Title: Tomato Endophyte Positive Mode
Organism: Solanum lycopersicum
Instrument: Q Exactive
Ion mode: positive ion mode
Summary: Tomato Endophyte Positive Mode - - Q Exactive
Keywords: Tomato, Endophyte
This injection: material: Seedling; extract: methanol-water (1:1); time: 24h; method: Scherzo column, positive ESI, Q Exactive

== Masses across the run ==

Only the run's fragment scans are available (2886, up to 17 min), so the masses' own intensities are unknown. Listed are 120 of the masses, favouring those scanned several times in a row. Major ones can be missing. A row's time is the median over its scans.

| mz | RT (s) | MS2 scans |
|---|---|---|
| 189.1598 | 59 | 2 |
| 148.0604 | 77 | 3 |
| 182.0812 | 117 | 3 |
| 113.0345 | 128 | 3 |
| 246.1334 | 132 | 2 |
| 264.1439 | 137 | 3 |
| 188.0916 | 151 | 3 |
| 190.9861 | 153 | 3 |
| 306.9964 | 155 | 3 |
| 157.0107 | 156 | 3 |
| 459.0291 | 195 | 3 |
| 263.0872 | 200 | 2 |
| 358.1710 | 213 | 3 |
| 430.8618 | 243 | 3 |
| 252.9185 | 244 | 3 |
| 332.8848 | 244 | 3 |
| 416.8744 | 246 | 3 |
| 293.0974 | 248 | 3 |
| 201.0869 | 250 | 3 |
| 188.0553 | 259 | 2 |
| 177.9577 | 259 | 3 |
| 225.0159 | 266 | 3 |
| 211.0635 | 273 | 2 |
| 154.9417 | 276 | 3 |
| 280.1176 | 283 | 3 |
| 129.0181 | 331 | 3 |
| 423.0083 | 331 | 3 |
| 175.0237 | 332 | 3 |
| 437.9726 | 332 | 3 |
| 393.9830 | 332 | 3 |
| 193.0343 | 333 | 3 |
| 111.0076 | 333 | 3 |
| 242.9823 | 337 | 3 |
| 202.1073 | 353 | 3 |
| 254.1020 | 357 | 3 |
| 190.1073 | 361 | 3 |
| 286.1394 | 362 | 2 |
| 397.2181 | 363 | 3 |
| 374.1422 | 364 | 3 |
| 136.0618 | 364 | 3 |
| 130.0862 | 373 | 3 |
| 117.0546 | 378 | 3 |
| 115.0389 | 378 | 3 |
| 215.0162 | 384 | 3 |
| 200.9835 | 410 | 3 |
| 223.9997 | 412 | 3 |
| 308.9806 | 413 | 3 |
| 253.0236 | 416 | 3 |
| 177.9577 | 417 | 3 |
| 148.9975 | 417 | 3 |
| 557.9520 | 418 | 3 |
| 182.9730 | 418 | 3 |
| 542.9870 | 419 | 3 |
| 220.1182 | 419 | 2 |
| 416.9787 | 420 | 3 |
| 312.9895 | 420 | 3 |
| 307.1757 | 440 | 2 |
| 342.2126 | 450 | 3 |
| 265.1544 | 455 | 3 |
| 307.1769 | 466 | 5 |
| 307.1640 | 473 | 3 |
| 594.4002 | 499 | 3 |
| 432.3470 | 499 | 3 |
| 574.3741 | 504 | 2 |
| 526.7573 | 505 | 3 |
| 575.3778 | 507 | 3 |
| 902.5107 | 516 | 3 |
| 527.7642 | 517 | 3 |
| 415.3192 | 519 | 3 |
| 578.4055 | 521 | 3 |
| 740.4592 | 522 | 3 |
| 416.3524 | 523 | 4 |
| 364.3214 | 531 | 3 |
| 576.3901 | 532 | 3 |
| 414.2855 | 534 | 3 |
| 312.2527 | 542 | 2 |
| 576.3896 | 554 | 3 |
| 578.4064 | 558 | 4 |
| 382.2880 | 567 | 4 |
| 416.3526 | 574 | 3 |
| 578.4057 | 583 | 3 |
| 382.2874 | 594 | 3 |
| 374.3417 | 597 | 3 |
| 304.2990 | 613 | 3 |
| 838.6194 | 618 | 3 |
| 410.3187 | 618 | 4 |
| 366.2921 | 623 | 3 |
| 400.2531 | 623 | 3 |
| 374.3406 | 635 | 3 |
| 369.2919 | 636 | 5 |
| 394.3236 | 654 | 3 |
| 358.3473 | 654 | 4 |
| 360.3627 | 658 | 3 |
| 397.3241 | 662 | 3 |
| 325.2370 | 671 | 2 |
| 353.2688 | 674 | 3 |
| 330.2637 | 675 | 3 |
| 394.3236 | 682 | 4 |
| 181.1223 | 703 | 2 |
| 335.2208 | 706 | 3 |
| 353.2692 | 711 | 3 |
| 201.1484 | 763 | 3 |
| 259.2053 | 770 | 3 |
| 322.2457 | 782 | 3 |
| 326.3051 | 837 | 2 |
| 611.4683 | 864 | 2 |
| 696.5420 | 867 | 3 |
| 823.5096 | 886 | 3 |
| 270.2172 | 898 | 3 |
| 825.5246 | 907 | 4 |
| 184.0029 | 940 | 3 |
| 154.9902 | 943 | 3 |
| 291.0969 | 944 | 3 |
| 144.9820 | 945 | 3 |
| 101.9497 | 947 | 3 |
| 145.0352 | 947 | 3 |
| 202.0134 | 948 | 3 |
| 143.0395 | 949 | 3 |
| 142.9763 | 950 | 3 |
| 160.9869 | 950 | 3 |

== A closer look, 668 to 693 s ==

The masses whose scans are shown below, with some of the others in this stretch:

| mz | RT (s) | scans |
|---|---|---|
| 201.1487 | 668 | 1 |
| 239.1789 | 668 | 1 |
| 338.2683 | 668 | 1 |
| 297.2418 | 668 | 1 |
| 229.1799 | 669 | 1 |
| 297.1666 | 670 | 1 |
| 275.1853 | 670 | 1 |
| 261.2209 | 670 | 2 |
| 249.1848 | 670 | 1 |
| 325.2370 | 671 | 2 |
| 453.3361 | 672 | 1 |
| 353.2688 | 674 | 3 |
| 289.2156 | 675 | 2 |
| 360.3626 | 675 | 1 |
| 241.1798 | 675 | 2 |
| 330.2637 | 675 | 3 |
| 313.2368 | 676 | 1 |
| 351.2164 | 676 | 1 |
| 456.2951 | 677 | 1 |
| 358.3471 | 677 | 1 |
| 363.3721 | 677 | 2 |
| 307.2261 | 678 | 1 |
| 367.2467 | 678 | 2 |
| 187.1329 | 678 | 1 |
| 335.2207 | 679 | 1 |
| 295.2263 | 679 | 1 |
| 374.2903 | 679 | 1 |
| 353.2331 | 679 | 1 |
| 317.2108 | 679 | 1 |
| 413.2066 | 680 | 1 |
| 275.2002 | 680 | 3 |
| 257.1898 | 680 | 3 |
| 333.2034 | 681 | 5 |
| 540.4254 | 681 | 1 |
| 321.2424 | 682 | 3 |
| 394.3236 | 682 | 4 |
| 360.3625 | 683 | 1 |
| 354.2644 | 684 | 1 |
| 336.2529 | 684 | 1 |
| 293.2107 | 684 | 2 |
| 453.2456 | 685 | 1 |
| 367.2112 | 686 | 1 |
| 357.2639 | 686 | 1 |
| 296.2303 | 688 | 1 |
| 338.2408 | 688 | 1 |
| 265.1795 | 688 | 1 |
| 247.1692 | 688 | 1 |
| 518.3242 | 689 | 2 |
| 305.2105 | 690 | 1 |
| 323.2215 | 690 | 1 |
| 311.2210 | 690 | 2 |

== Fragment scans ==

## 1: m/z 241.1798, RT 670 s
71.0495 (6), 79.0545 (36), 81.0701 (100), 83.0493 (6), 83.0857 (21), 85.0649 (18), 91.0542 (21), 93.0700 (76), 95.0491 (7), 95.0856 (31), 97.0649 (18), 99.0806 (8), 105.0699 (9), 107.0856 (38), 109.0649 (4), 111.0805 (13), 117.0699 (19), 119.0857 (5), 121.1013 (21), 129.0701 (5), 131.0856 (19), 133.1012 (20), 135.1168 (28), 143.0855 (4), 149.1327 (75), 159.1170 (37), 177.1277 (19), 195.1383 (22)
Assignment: The ion is C14H25O3+.
Assigned peaks: 195.1383: C12H19O2+ | 177.1277: C12H17O+ | 159.1170: C12H15+ | 149.1327: C11H17+ | 143.0855: C11H11+ | 135.1168: C10H15+ | 131.0856: C10H11+ | 129.0701: C10H9+ | 121.1013: C9H13+ | 119.0857: C9H11+ | 117.0699: C9H9+ | 111.0805: C7H11O+ | 109.0649: C7H9O+ | 107.0856: C8H11+ | 105.0699: C8H9+ | 99.0806: C6H11O+ | 97.0649: C6H9O+ | 95.0856: C7H11+ | 95.0491: C6H7O+ | 93.0700: C7H9+ | 91.0542: C7H7+ | 85.0649: C5H9O+ | 83.0857: C6H11+ | 83.0493: C5H7O+ | 81.0701: C6H9+ | 79.0545: C6H7+ | 71.0495: C4H7O+

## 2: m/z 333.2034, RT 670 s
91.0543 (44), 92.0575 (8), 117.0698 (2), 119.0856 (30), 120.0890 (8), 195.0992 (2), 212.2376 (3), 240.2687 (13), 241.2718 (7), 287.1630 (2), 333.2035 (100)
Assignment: C18H30NaO4+; most likely C18H30O4 as [M+Na]+. No structure assigned.
Assigned peaks: 333.2035: C18H30NaO4+ (precursor) | 287.1630: C16H24NaO3+ | 195.0992: C9H16NaO3+ | 119.0856: C9H11+ | 91.0543: C7H7+

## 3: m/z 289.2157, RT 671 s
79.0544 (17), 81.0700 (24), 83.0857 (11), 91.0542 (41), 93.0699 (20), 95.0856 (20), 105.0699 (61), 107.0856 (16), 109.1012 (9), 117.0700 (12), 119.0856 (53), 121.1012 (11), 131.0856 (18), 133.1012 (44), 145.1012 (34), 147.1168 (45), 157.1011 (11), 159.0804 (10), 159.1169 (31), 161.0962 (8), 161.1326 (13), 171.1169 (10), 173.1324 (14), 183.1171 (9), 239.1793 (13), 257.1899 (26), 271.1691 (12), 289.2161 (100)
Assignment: The ion is C19H29O2+.
Assigned peaks: 289.2161: C19H29O2+ (precursor) | 257.1899: C18H25O+ | 239.1793: C18H23+ | 173.1324: C13H17+ | 171.1169: C13H15+ | 161.1326: C12H17+ | 161.0962: C11H13O+ | 159.1169: C12H15+ | 159.0804: C11H11O+ | 157.1011: C12H13+ | 147.1168: C11H15+ | 145.1012: C11H13+ | 133.1012: C10H13+ | 131.0856: C10H11+ | 121.1012: C9H13+ | 119.0856: C9H11+ | 117.0700: C9H9+ | 109.1012: C8H13+ | 107.0856: C8H11+ | 105.0699: C8H9+ | 95.0856: C7H11+ | 93.0699: C7H9+ | 91.0542: C7H7+ | 83.0857: C6H11+ | 81.0700: C6H9+ | 79.0544: C6H7+

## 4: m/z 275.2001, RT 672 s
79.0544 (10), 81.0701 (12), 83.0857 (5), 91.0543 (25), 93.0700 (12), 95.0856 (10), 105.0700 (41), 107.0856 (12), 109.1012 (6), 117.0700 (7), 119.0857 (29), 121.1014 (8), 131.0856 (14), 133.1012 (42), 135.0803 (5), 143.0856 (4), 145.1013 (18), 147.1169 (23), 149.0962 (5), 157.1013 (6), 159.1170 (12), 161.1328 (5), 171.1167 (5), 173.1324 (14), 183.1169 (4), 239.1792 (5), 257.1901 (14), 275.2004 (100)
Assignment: The ion is C18H27O2+. Likely class: Fatty Acyls.
Assigned peaks: 275.2004: C18H27O2+ (precursor) | 257.1901: C18H25O+ | 239.1792: C18H23+ | 173.1324: C13H17+ | 171.1167: C13H15+ | 161.1328: C12H17+ | 159.1170: C12H15+ | 157.1013: C12H13+ | 149.0962: C10H13O+ | 147.1169: C11H15+ | 145.1013: C11H13+ | 143.0856: C11H11+ | 135.0803: C9H11O+ | 133.1012: C10H13+ | 131.0856: C10H11+ | 121.1014: C9H13+ | 119.0857: C9H11+ | 117.0700: C9H9+ | 109.1012: C8H13+ | 107.0856: C8H11+ | 105.0700: C8H9+ | 95.0856: C7H11+ | 93.0700: C7H9+ | 91.0543: C7H7+ | 83.0857: C6H11+ | 81.0701: C6H9+ | 79.0544: C6H7+

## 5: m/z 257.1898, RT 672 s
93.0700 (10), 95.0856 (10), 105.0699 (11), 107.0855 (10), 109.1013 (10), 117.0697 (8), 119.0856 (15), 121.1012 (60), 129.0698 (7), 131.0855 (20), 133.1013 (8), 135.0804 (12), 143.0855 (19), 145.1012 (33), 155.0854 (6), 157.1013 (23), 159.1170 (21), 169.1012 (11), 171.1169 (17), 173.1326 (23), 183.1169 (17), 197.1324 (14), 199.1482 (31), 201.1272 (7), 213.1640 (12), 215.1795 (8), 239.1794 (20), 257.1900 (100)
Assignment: The ion is C18H25O+. Likely class: Prenol lipids.
Assigned peaks: 257.1900: C18H25O+ (precursor) | 239.1794: C18H23+ | 215.1795: C16H23+ | 213.1640: C16H21+ | 201.1272: C14H17O+ | 199.1482: C15H19+ | 197.1324: C15H17+ | 183.1169: C14H15+ | 173.1326: C13H17+ | 171.1169: C13H15+ | 169.1012: C13H13+ | 159.1170: C12H15+ | 157.1013: C12H13+ | 155.0854: C12H11+ | 145.1012: C11H13+ | 143.0855: C11H11+ | 135.0804: C9H11O+ | 133.1013: C10H13+ | 131.0855: C10H11+ | 129.0698: C10H9+ | 121.1012: C9H13+ | 119.0856: C9H11+ | 117.0697: C9H9+ | 109.1013: C8H13+ | 107.0855: C8H11+ | 105.0699: C8H9+ | 95.0856: C7H11+ | 93.0700: C7H9+

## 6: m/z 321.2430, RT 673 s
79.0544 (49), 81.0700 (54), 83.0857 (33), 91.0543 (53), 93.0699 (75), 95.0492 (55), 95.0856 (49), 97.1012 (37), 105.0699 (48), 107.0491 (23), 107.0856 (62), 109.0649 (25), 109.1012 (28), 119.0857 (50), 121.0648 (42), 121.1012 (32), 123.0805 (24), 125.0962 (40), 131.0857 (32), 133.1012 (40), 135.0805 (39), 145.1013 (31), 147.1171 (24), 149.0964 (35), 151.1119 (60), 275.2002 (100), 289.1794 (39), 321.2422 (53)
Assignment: C20H33O3+; most likely C20H32O3 as [M+H]+. No structure assigned.
Assigned peaks: 321.2422: C20H33O3+ (precursor) | 275.2002: C18H27O2+ | 151.1119: C10H15O+ | 149.0964: C10H13O+ | 147.1171: C11H15+ | 145.1013: C11H13+ | 135.0805: C9H11O+ | 133.1012: C10H13+ | 131.0857: C10H11+ | 125.0962: C8H13O+ | 123.0805: C8H11O+ | 121.1012: C9H13+ | 121.0648: C8H9O+ | 119.0857: C9H11+ | 109.1012: C8H13+ | 109.0649: C7H9O+ | 107.0856: C8H11+ | 107.0491: C7H7O+ | 105.0699: C8H9+ | 97.1012: C7H13+ | 95.0856: C7H11+ | 95.0492: C6H7O+ | 93.0699: C7H9+ | 91.0543: C7H7+ | 83.0857: C6H11+ | 81.0700: C6H9+ | 79.0544: C6H7+

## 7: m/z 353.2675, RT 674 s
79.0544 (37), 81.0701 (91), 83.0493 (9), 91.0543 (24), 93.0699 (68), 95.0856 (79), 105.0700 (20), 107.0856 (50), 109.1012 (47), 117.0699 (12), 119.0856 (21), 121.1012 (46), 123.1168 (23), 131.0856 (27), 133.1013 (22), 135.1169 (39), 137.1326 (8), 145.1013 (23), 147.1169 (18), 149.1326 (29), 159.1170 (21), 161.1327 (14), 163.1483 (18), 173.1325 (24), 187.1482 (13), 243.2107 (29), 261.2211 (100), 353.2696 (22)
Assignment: The ion is C21H37O4+. Likely class: Fatty Acyls.
Assigned peaks: 353.2696: C21H37O4+ (precursor) | 261.2211: C18H29O+ | 243.2107: C18H27+ | 187.1482: C14H19+ | 173.1325: C13H17+ | 163.1483: C12H19+ | 161.1327: C12H17+ | 159.1170: C12H15+ | 149.1326: C11H17+ | 147.1169: C11H15+ | 145.1013: C11H13+ | 137.1326: C10H17+ | 135.1169: C10H15+ | 133.1013: C10H13+ | 131.0856: C10H11+ | 123.1168: C9H15+ | 121.1012: C9H13+ | 119.0856: C9H11+ | 117.0699: C9H9+ | 109.1012: C8H13+ | 107.0856: C8H11+ | 105.0700: C8H9+ | 95.0856: C7H11+ | 93.0699: C7H9+ | 91.0543: C7H7+ | 83.0493: C5H7O+ | 81.0701: C6H9+ | 79.0544: C6H7+

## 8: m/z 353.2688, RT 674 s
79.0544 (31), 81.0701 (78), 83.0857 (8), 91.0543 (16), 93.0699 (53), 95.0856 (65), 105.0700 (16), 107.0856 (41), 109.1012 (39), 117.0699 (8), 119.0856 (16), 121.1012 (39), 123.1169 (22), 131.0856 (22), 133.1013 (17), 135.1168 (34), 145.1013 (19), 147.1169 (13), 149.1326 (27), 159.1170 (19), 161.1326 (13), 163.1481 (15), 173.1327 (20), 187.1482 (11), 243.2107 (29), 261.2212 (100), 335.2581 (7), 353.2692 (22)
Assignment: The ion is C21H37O4+. Likely class: Fatty Acyls.
Assigned peaks: 353.2692: C21H37O4+ (precursor) | 335.2581: C21H35O3+ | 261.2212: C18H29O+ | 243.2107: C18H27+ | 187.1482: C14H19+ | 173.1327: C13H17+ | 163.1481: C12H19+ | 161.1326: C12H17+ | 159.1170: C12H15+ | 149.1326: C11H17+ | 147.1169: C11H15+ | 145.1013: C11H13+ | 135.1168: C10H15+ | 133.1013: C10H13+ | 131.0856: C10H11+ | 123.1169: C9H15+ | 121.1012: C9H13+ | 119.0856: C9H11+ | 117.0699: C9H9+ | 109.1012: C8H13+ | 107.0856: C8H11+ | 105.0700: C8H9+ | 95.0856: C7H11+ | 93.0699: C7H9+ | 91.0543: C7H7+ | 83.0857: C6H11+ | 81.0701: C6H9+ | 79.0544: C6H7+

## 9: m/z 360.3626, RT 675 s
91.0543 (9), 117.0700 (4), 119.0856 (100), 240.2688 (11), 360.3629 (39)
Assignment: The ion is C25H46N+. Likely class: Benzene and substituted derivatives.
Assigned peaks: 360.3629: C25H46N+ (precursor) | 240.2688: C16H34N+ | 119.0856: C9H11+ | 91.0543: C7H7+

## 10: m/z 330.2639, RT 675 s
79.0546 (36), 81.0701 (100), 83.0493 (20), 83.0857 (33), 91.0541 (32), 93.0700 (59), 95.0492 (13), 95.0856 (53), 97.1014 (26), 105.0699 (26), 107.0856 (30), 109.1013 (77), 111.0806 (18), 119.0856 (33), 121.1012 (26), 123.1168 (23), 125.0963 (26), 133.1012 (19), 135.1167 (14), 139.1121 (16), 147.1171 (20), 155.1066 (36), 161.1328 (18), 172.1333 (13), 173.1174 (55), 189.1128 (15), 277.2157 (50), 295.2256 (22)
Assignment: The ion is C18H36NO4+.
Assigned peaks: 295.2256: C18H31O3+ | 277.2157: C18H29O2+ | 189.1128: C9H17O4+ | 173.1174: C9H17O3+ | 172.1333: C9H18NO2+ | 161.1328: C12H17+ | 155.1066: C9H15O2+ | 147.1171: C11H15+ | 139.1121: C9H15O+ | 135.1167: C10H15+ | 133.1012: C10H13+ | 125.0963: C8H13O+ | 123.1168: C9H15+ | 121.1012: C9H13+ | 119.0856: C9H11+ | 111.0806: C7H11O+ | 109.1013: C8H13+ | 107.0856: C8H11+ | 105.0699: C8H9+ | 97.1014: C7H13+ | 95.0856: C7H11+ | 95.0492: C6H7O+ | 93.0700: C7H9+ | 91.0541: C7H7+ | 83.0857: C6H11+ | 83.0493: C5H7O+ | 81.0701: C6H9+ | 79.0546: C6H7+

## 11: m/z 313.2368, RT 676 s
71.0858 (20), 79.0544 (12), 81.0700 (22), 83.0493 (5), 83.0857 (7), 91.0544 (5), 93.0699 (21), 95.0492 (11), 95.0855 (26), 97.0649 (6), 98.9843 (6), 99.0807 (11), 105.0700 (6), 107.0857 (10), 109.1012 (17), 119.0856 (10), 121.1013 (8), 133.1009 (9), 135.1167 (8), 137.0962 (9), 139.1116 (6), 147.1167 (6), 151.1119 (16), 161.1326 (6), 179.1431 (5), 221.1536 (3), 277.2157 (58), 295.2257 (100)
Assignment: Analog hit: FA 18:2;O3 | [M+H-H2O]+ | delta +2.0157 | +H2. That gives C18H33O4+. Likely change: two more hydrogens (a reduced form). The formula is firmer than the structure.
Assigned peaks: 295.2257: C18H31O3+ | 277.2157: C18H29O2+ | 179.1431: C12H19O+ | 161.1326: C12H17+ | 151.1119: C10H15O+ | 147.1167: C11H15+ | 139.1116: C9H15O+ | 137.0962: C9H13O+ | 135.1167: C10H15+ | 133.1009: C10H13+ | 121.1013: C9H13+ | 119.0856: C9H11+ | 109.1012: C8H13+ | 107.0857: C8H11+ | 105.0700: C8H9+ | 99.0807: C6H11O+ | 97.0649: C6H9O+ | 95.0855: C7H11+ | 95.0492: C6H7O+ | 93.0699: C7H9+ | 91.0544: C7H7+ | 83.0857: C6H11+ | 83.0493: C5H7O+ | 81.0700: C6H9+ | 79.0544: C6H7+ | 71.0858: C5H11+

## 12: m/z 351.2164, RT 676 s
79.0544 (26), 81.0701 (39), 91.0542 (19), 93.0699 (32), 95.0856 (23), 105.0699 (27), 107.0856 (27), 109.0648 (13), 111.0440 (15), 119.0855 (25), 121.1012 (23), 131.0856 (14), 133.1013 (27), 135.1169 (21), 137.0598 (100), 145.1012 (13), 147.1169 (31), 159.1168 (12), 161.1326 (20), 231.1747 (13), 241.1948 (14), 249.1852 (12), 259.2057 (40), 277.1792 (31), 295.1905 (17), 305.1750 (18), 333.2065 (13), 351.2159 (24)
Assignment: The ion is C20H31O5+.
Assigned peaks: 351.2159: C20H31O5+ (precursor) | 333.2065: C20H29O4+ | 305.1750: C18H25O4+ | 295.1905: C17H27O4+ | 277.1792: C17H25O3+ | 259.2057: C18H27O+ | 249.1852: C16H25O2+ | 241.1948: C18H25+ | 231.1747: C16H23O+ | 161.1326: C12H17+ | 159.1168: C12H15+ | 147.1169: C11H15+ | 145.1012: C11H13+ | 137.0598: C8H9O2+ | 135.1169: C10H15+ | 133.1013: C10H13+ | 131.0856: C10H11+ | 121.1012: C9H13+ | 119.0855: C9H11+ | 111.0440: C6H7O2+ | 109.0648: C7H9O+ | 107.0856: C8H11+ | 105.0699: C8H9+ | 95.0856: C7H11+ | 93.0699: C7H9+ | 91.0542: C7H7+ | 81.0701: C6H9+ | 79.0544: C6H7+

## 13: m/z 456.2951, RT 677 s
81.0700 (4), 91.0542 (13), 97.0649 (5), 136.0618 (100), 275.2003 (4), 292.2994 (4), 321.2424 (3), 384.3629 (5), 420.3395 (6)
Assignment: Best ion formula, uncertain: C24H42NO7+. This spectrum alone may not be enough to confirm it.

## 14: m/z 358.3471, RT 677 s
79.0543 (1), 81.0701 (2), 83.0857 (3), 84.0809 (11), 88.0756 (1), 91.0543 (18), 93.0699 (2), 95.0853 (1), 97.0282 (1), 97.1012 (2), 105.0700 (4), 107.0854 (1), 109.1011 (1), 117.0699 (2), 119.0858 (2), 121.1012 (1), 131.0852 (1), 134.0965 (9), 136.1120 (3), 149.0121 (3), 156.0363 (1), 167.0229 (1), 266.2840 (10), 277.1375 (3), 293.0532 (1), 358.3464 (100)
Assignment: C25H44N+; most likely C25H44N as [M]+. No structure assigned. Likely class: Benzene and substituted derivatives.
Assigned peaks: 358.3464: C25H44N+ (precursor) | 266.2840: C18H36N+ | 136.1120: C9H14N+ | 134.0965: C9H12N+ | 131.0852: C10H11+ | 121.1012: C9H13+ | 119.0858: C9H11+ | 117.0699: C9H9+ | 107.0854: C8H11+ | 105.0700: C8H9+ | 97.1012: C7H13+ | 95.0853: C7H11+ | 93.0699: C7H9+ | 91.0543: C7H7+ | 84.0809: C5H10N+ | 83.0857: C6H11+ | 81.0701: C6H9+ | 79.0543: C6H7+
Structure candidates for C25H44N [M]+, most likely first: CCCCCCCCCCCCCC=CC[N+](C)(C)Cc1ccccc1 (in silico) 22% | none of these 78%

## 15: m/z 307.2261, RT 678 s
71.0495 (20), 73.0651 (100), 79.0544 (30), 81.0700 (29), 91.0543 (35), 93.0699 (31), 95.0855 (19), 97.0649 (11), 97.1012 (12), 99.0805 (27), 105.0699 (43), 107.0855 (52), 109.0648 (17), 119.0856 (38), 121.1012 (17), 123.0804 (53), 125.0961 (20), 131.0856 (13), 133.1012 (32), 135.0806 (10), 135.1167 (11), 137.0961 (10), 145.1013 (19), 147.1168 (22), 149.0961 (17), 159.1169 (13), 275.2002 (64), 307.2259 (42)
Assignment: The ion is C19H31O3+.
Assigned peaks: 307.2259: C19H31O3+ (precursor) | 275.2002: C18H27O2+ | 159.1169: C12H15+ | 149.0961: C10H13O+ | 147.1168: C11H15+ | 145.1013: C11H13+ | 137.0961: C9H13O+ | 135.1167: C10H15+ | 135.0806: C9H11O+ | 133.1012: C10H13+ | 131.0856: C10H11+ | 125.0961: C8H13O+ | 123.0804: C8H11O+ | 121.1012: C9H13+ | 119.0856: C9H11+ | 109.0648: C7H9O+ | 107.0855: C8H11+ | 105.0699: C8H9+ | 99.0805: C6H11O+ | 97.1012: C7H13+ | 97.0649: C6H9O+ | 95.0855: C7H11+ | 93.0699: C7H9+ | 91.0543: C7H7+ | 81.0700: C6H9+ | 79.0544: C6H7+ | 73.0651: C4H9O+ | 71.0495: C4H7O+

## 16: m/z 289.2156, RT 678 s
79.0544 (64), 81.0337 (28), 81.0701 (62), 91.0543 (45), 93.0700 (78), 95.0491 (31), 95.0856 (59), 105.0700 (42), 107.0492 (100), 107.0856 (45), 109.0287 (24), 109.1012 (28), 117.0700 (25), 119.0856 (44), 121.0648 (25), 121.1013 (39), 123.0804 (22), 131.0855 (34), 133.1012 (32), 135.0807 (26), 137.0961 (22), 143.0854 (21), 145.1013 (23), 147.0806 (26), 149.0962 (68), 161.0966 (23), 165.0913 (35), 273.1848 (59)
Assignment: Best ion formula, uncertain: C19H29O2+.
Assigned peaks: 273.1848: C18H25O2+ | 165.0913: C10H13O2+ | 161.0966: C11H13O+ | 149.0962: C10H13O+ | 147.0806: C10H11O+ | 145.1013: C11H13+ | 143.0854: C11H11+ | 137.0961: C9H13O+ | 135.0807: C9H11O+ | 133.1012: C10H13+ | 131.0855: C10H11+ | 123.0804: C8H11O+ | 121.1013: C9H13+ | 121.0648: C8H9O+ | 119.0856: C9H11+ | 117.0700: C9H9+ | 109.1012: C8H13+ | 109.0287: C6H5O2+ | 107.0856: C8H11+ | 107.0492: C7H7O+ | 105.0700: C8H9+ | 95.0856: C7H11+ | 95.0491: C6H7O+ | 93.0700: C7H9+ | 91.0543: C7H7+ | 81.0701: C6H9+ | 81.0337: C5H5O+ | 79.0544: C6H7+

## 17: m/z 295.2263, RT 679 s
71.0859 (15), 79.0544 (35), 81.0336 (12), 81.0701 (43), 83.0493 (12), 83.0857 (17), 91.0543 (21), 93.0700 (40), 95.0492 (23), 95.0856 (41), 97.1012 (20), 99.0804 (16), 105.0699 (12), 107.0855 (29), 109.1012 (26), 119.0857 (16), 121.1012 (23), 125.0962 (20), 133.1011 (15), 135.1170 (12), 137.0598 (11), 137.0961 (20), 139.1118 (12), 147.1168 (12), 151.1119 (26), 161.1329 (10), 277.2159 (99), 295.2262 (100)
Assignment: The ion is C18H31O3+.
Assigned peaks: 295.2262: C18H31O3+ (precursor) | 277.2159: C18H29O2+ | 161.1329: C12H17+ | 151.1119: C10H15O+ | 147.1168: C11H15+ | 139.1118: C9H15O+ | 137.0961: C9H13O+ | 137.0598: C8H9O2+ | 135.1170: C10H15+ | 133.1011: C10H13+ | 125.0962: C8H13O+ | 121.1012: C9H13+ | 119.0857: C9H11+ | 109.1012: C8H13+ | 107.0855: C8H11+ | 105.0699: C8H9+ | 99.0804: C6H11O+ | 97.1012: C7H13+ | 95.0856: C7H11+ | 95.0492: C6H7O+ | 93.0700: C7H9+ | 91.0543: C7H7+ | 83.0857: C6H11+ | 83.0493: C5H7O+ | 81.0701: C6H9+ | 81.0336: C5H5O+ | 79.0544: C6H7+ | 71.0859: C5H11+

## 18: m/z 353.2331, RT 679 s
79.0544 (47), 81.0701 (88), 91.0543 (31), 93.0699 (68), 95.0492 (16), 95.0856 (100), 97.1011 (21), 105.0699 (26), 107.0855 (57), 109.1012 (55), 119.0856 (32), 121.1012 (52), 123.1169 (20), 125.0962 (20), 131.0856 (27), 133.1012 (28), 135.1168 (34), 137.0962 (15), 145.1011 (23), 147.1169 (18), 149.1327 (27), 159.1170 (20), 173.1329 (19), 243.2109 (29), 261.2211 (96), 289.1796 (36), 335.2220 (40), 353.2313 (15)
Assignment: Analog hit: b-Caryophyllene oxide | C=C1CCC2OC2(C)CCC2C1CC2(C)C | [M+H]+ | delta +132.0423 | +C5H8O4. Ion C20H33O5+, neutral C20H32O5. The link is tentative.
Assigned peaks: 353.2313: C20H33O5+ (precursor) | 335.2220: C20H31O4+ | 159.1170: C12H15+ | 149.1327: C11H17+ | 147.1169: C11H15+ | 145.1011: C11H13+ | 137.0962: C9H13O+ | 135.1168: C10H15+ | 133.1012: C10H13+ | 125.0962: C8H13O+ | 123.1169: C9H15+ | 121.1012: C9H13+ | 119.0856: C9H11+ | 109.1012: C8H13+ | 107.0855: C8H11+ | 105.0699: C8H9+ | 97.1011: C7H13+ | 95.0856: C7H11+ | 95.0492: C6H7O+ | 93.0699: C7H9+ | 91.0543: C7H7+ | 81.0701: C6H9+ | 79.0544: C6H7+

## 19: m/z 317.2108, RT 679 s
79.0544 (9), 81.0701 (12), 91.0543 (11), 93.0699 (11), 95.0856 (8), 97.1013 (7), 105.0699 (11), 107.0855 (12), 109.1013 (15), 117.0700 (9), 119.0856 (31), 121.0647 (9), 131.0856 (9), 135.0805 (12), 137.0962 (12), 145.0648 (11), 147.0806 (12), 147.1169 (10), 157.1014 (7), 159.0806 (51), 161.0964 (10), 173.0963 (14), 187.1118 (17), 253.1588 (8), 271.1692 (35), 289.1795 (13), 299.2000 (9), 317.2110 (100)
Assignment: The ion is C20H29O3+.
Assigned peaks: 317.2110: C20H29O3+ (precursor) | 299.2000: C20H27O2+ | 289.1795: C18H25O3+ | 271.1692: C18H23O2+ | 253.1588: C18H21O+ | 187.1118: C13H15O+ | 173.0963: C12H13O+ | 161.0964: C11H13O+ | 159.0806: C11H11O+ | 157.1014: C12H13+ | 147.1169: C11H15+ | 147.0806: C10H11O+ | 145.0648: C10H9O+ | 137.0962: C9H13O+ | 135.0805: C9H11O+ | 131.0856: C10H11+ | 121.0647: C8H9O+ | 119.0856: C9H11+ | 117.0700: C9H9+ | 109.1013: C8H13+ | 107.0855: C8H11+ | 105.0699: C8H9+ | 97.1013: C7H13+ | 95.0856: C7H11+ | 93.0699: C7H9+ | 91.0543: C7H7+ | 81.0701: C6H9+ | 79.0544: C6H7+

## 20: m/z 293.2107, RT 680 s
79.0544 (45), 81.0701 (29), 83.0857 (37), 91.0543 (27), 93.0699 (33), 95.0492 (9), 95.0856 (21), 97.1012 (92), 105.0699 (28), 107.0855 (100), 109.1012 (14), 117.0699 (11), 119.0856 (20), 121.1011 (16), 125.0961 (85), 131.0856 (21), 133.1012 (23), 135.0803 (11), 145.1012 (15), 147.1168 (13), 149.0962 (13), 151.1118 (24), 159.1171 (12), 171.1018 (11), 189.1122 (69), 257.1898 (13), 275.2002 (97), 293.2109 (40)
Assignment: The ion is C18H29O3+. Likely class: Fatty Acyls.
Assigned peaks: 293.2109: C18H29O3+ (precursor) | 275.2002: C18H27O2+ | 257.1898: C18H25O+ | 171.1018: C9H15O3+ | 159.1171: C12H15+ | 151.1118: C10H15O+ | 149.0962: C10H13O+ | 147.1168: C11H15+ | 145.1012: C11H13+ | 135.0803: C9H11O+ | 133.1012: C10H13+ | 131.0856: C10H11+ | 125.0961: C8H13O+ | 121.1011: C9H13+ | 119.0856: C9H11+ | 117.0699: C9H9+ | 109.1012: C8H13+ | 107.0855: C8H11+ | 105.0699: C8H9+ | 97.1012: C7H13+ | 95.0856: C7H11+ | 95.0492: C6H7O+ | 93.0699: C7H9+ | 91.0543: C7H7+ | 83.0857: C6H11+ | 81.0701: C6H9+ | 79.0544: C6H7+

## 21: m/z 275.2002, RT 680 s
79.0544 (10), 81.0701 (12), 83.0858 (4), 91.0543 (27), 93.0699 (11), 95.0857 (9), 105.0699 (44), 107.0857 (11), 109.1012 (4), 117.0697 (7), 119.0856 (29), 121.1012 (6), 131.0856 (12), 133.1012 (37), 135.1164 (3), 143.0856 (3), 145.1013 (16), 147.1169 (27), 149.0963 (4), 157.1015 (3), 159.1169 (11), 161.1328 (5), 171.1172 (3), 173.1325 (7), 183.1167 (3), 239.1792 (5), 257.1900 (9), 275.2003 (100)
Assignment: The ion is C18H27O2+. Likely class: Fatty Acyls.
Assigned peaks: 275.2003: C18H27O2+ (precursor) | 257.1900: C18H25O+ | 239.1792: C18H23+ | 173.1325: C13H17+ | 171.1172: C13H15+ | 161.1328: C12H17+ | 159.1169: C12H15+ | 157.1015: C12H13+ | 149.0963: C10H13O+ | 147.1169: C11H15+ | 145.1013: C11H13+ | 143.0856: C11H11+ | 135.1164: C10H15+ | 133.1012: C10H13+ | 131.0856: C10H11+ | 121.1012: C9H13+ | 119.0856: C9H11+ | 117.0697: C9H9+ | 109.1012: C8H13+ | 107.0857: C8H11+ | 105.0699: C8H9+ | 95.0857: C7H11+ | 93.0699: C7H9+ | 91.0543: C7H7+ | 83.0858: C6H11+ | 81.0701: C6H9+ | 79.0544: C6H7+

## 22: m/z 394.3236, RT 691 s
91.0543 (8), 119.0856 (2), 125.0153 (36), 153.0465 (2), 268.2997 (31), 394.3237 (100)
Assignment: The ion is C25H45ClN+. Likely class: Benzene and substituted derivatives.
Assigned peaks: 394.3237: C25H45ClN+ (precursor) | 268.2997: C18H38N+ | 153.0465: C9H10Cl+ | 125.0153: C7H6Cl+ | 119.0856: C9H11+ | 91.0543: C7H7+

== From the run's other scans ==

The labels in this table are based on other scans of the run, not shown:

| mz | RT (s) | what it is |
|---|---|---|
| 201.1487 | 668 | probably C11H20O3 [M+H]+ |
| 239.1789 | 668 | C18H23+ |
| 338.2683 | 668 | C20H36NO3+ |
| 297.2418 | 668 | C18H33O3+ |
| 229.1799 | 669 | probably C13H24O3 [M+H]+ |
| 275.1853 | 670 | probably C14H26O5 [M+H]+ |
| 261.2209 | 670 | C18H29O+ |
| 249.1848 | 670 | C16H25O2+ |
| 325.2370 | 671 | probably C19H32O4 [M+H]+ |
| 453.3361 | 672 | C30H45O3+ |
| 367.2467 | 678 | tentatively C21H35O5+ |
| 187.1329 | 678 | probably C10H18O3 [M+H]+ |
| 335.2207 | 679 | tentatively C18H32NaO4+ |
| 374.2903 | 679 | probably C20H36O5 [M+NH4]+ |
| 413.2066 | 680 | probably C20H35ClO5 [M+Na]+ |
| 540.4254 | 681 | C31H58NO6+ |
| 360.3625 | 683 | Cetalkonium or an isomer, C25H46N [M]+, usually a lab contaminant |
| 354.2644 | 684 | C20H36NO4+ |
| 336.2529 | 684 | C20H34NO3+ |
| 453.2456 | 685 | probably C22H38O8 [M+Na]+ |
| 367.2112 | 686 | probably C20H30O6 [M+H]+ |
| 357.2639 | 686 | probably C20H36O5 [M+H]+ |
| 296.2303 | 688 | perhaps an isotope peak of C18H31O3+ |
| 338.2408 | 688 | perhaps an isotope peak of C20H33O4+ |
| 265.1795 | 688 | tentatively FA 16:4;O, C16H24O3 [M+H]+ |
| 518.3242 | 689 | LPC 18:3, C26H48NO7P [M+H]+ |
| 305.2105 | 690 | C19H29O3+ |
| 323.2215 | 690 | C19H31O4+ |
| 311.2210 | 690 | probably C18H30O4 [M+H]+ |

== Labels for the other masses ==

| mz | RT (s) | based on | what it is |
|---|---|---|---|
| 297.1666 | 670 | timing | probably [M+Na]+ of the molecule that gives 275.1853 (C14H26O5) |
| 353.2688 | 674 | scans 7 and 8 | C21H37O4+ |
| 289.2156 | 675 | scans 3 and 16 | C19H29O2+ |
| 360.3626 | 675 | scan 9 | C25H46N+ |
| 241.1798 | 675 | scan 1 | C14H25O3+ |
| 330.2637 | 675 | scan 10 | C18H36NO4+ |
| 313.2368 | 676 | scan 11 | C18H33O4+ |
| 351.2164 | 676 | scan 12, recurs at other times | C20H31O5+ (perhaps background, or a peak's tail) |
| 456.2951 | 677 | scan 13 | tentatively C24H42NO7+ |
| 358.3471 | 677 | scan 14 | probably C25H44N [M]+ |
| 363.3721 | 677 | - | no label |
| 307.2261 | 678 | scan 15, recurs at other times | C19H31O3+ (perhaps background, or a peak's tail) |
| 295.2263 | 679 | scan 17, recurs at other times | C18H31O3+ (perhaps background, or a peak's tail) |
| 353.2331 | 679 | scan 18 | probably C20H32O5 [M+H]+ |
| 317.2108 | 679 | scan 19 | C20H29O3+ |
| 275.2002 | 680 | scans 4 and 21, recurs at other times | C18H27O2+ (perhaps background, or a peak's tail) |
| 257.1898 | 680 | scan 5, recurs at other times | C18H25O+ (perhaps background, or a peak's tail) |
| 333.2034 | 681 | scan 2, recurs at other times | probably C18H30O4 [M+Na]+ (perhaps background, or a peak's tail) |
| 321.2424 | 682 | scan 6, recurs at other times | probably C20H32O3 [M+H]+ (perhaps background, or a peak's tail) |
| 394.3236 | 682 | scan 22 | C25H45ClN+ |
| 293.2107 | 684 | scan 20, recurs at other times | C18H29O3+ (perhaps background, or a peak's tail) |
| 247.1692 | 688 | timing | probably [M+H-H2O]+ of the molecule that gives 265.1795 (tentatively FA 16:4;O) |

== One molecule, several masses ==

- At 670 s, 2 masses probably come from one molecule, C14H26O5: 275.1853 [M+H]+ and 297.1666 [M+Na]+.
- At 688 s, 2 masses probably come from one molecule, tentatively FA 16:4;O (C16H24O3): 265.1795 [M+H]+ and 247.1692 [M+H-H2O]+.